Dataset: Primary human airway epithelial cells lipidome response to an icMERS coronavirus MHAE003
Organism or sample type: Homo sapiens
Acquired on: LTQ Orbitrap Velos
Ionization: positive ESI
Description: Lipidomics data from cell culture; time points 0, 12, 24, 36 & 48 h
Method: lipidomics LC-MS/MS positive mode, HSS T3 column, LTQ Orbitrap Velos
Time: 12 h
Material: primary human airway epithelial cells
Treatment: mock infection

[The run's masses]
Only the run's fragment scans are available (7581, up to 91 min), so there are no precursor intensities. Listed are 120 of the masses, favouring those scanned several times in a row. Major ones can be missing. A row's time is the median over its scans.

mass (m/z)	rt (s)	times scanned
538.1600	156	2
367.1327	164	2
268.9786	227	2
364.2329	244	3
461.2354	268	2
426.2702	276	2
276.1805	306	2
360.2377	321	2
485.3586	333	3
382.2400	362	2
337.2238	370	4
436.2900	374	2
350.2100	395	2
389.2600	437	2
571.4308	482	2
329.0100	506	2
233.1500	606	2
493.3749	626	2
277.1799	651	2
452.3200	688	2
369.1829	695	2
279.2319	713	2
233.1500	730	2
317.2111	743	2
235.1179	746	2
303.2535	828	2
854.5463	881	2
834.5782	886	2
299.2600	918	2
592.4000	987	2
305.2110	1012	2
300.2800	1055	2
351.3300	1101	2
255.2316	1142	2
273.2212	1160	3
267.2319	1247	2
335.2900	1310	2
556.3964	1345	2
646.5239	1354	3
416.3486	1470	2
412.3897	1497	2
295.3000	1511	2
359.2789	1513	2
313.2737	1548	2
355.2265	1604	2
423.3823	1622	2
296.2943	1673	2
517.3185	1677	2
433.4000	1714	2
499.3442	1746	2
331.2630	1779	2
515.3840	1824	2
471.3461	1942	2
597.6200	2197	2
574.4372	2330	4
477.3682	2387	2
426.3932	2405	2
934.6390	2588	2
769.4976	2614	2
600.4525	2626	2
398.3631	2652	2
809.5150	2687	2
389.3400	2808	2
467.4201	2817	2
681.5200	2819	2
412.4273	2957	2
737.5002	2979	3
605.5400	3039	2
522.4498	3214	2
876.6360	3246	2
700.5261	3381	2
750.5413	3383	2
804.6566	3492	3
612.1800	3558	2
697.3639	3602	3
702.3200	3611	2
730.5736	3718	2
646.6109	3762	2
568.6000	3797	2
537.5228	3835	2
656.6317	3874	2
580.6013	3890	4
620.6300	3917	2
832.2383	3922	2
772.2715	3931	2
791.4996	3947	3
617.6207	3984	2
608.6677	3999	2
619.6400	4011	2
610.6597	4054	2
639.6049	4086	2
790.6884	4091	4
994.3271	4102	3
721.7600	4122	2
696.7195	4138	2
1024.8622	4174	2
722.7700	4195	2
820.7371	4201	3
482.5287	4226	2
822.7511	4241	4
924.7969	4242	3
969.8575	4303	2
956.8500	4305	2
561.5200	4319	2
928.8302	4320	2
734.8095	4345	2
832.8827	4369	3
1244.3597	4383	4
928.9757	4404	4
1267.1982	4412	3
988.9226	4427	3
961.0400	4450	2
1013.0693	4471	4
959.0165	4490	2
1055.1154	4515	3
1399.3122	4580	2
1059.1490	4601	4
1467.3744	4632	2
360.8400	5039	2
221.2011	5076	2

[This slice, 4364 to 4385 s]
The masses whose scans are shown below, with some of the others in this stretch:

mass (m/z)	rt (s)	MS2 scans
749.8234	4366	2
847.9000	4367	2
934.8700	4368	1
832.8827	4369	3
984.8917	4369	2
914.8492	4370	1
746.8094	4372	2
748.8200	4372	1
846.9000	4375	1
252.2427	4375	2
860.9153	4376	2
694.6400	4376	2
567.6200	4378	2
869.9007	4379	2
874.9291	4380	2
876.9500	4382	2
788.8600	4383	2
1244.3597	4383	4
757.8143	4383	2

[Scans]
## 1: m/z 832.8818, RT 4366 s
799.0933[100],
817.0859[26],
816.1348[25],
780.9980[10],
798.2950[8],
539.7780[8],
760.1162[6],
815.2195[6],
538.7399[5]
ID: Ion formula probably C56H114NO2+. A better scan would help confirm this. Some main peaks are unassigned, so the spectrum may be mixed.

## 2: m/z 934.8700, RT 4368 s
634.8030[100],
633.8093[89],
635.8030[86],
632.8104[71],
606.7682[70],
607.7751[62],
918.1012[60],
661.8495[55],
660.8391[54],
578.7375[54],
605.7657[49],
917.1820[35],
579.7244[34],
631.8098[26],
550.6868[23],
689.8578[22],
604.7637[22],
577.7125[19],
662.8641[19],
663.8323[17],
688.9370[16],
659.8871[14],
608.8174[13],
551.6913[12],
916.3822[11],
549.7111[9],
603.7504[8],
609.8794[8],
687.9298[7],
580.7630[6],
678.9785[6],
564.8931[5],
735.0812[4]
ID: Ion formula probably C59H114NO6+. The selected precursor is its M+2 isotope peak.

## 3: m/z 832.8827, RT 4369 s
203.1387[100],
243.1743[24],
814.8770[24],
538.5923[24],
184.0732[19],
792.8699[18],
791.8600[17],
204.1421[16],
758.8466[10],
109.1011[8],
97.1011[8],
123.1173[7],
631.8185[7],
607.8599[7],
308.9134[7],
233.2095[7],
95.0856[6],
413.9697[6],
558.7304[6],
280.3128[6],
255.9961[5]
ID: Ion formula probably C56H114NO2+. A better scan would help confirm this.

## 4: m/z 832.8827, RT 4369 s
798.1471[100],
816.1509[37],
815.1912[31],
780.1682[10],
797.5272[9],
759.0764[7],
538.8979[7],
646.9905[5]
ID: Ion formula probably C56H114NO2+. A better scan would help confirm this. Some main peaks are unassigned, so the spectrum may be mixed.

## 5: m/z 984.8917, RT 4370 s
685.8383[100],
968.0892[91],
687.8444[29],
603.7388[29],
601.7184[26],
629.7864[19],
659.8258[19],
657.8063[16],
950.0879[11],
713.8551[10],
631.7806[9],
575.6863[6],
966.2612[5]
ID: Ion formula probably C63H118NO6+.

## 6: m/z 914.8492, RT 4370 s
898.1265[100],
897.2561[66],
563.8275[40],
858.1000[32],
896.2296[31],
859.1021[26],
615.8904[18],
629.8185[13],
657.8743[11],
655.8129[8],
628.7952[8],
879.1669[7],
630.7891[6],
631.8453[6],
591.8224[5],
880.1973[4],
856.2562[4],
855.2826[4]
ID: Ion formula probably C59H112NO5+. A better scan would help confirm this. Some main peaks are unassigned, so the spectrum may be mixed.

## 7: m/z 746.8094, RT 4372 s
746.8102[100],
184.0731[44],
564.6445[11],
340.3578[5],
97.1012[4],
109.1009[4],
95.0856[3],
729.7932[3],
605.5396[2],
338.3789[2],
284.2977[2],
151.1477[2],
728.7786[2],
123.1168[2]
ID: Small ions: 109.1009 C8H13+, 97.1012 C7H13+, 95.0856 C7H11+.

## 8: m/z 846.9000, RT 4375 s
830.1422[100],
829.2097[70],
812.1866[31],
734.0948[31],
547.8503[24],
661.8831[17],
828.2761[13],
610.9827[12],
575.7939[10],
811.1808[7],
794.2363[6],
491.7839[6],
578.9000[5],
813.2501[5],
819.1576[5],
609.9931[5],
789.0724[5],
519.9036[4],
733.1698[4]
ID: Ion formula probably C57H116NO2+. A better scan would help confirm this.

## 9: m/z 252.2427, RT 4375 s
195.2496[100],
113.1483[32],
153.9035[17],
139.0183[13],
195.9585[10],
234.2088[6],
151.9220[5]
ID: Ion formula C15H30N3+; adduct and structure open. A better scan would help confirm this. Some main peaks are unassigned, so the spectrum may be mixed.

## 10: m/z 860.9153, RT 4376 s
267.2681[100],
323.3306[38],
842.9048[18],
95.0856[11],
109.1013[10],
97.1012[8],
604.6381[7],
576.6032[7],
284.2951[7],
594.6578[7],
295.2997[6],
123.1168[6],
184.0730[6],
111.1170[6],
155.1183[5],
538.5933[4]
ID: Losses from the precursor: H2O to 842.9048. Small ions: 155.1183 C8H15N2O+, 123.1168 C9H15+, 111.1170 C8H15+, 109.1013 C8H13+, 97.1012 C7H13+, 95.0856 C7H11+.

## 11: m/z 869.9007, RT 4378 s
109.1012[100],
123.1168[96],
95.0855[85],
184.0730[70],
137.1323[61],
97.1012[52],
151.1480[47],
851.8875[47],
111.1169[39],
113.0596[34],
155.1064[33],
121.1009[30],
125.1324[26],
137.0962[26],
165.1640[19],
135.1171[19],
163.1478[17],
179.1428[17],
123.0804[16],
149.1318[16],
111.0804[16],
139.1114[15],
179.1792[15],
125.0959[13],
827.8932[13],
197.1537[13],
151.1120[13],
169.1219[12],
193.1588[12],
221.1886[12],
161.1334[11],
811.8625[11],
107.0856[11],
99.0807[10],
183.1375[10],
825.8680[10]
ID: Losses from the precursor: C2H2O to 827.8932. Small ions: 165.1640 C12H21+, 163.1478 C12H19+, 161.1334 C12H17+, 151.1480 C11H19+, 149.1318 C11H17+, 137.1323 C10H17+, 135.1171 C10H15+, 125.1324 C9H17+, 123.1168 C9H15+, 121.1009 C9H13+, 111.1169 C8H15+, 109.1012 C8H13+, 107.0856 C8H11+, 97.1012 C7H13+, 95.0855 C7H11+.

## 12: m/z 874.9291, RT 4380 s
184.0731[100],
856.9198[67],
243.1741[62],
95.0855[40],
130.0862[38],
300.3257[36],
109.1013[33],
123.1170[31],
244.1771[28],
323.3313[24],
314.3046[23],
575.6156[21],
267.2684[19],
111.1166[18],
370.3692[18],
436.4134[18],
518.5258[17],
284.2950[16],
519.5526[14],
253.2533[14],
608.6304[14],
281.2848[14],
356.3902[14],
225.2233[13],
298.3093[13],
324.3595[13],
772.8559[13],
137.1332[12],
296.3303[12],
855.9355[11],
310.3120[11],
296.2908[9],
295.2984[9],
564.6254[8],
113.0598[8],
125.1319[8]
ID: Losses from the precursor: H2O to 856.9198. Small ions: 137.1332 C10H17+, 125.1319 C9H17+, 123.1170 C9H15+, 111.1166 C8H15+, 109.1013 C8H13+, 95.0855 C7H11+.

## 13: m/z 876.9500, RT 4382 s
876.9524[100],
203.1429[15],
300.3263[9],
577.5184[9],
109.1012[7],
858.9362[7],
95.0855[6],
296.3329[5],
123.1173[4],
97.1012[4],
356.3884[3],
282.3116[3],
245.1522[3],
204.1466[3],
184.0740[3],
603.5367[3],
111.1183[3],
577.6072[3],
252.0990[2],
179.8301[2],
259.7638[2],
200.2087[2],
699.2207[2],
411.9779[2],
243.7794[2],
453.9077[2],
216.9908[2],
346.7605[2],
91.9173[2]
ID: Small ions: 123.1173 C9H15+, 109.1012 C8H13+, 97.1012 C7H13+, 95.0855 C7H11+.

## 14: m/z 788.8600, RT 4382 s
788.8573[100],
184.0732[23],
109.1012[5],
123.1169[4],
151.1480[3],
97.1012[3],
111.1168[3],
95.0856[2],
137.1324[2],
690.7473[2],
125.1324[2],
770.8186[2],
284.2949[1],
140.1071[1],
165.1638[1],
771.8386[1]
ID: Small ions: 151.1480 C11H19+, 137.1324 C10H17+, 125.1324 C9H17+, 123.1169 C9H15+, 111.1168 C8H15+, 109.1012 C8H13+, 97.1012 C7H13+, 95.0856 C7H11+.

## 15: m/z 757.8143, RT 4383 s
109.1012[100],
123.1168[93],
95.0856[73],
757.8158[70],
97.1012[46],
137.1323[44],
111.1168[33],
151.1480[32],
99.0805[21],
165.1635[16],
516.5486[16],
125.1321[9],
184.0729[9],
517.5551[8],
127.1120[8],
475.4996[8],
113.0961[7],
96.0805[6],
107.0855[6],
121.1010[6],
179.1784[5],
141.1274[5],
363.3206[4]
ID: Candidate ion formulas, none certain: C53H105O+ 0.61. Top candidate: [M+H]+ of C53H104O. Assuming C53H105O+: peaks explained: 179.1784 C13H23+, 165.1635 C12H21+, 151.1480 C11H19+, 141.1274 C9H17O+, 137.1323 C10H17+, 127.1120 C8H15O+, 125.1321 C9H17+, 123.1168 C9H15+, 121.1010 C9H13+, 113.0961 C7H13O+, 111.1168 C8H15+, 109.1012 C8H13+, 107.0855 C8H11+, 99.0805 C6H11O+, 97.1012 C7H13+, 95.0856 C7H11+.

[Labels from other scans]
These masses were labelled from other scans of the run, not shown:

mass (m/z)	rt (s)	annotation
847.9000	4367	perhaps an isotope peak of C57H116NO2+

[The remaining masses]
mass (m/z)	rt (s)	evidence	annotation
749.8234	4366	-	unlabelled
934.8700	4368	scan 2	perhaps an isotope peak of C59H114NO6+
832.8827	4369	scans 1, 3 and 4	tentatively C56H114NO2+ (the spectrum may be mixed)
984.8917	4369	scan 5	tentatively C63H118NO6+
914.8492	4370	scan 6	tentatively C59H112NO5+ (the spectrum may be mixed)
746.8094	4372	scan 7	unlabelled
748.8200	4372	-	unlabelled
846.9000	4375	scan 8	tentatively C57H116NO2+
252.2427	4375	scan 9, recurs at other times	probably C15H30N3+ (the spectrum may be mixed) (perhaps background, or a peak's tail)
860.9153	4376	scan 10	unlabelled
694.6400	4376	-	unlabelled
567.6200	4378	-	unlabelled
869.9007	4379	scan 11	unlabelled
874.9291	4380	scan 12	unlabelled
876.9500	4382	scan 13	unlabelled
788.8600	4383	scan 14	unlabelled
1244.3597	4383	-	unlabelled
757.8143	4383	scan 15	unlabelled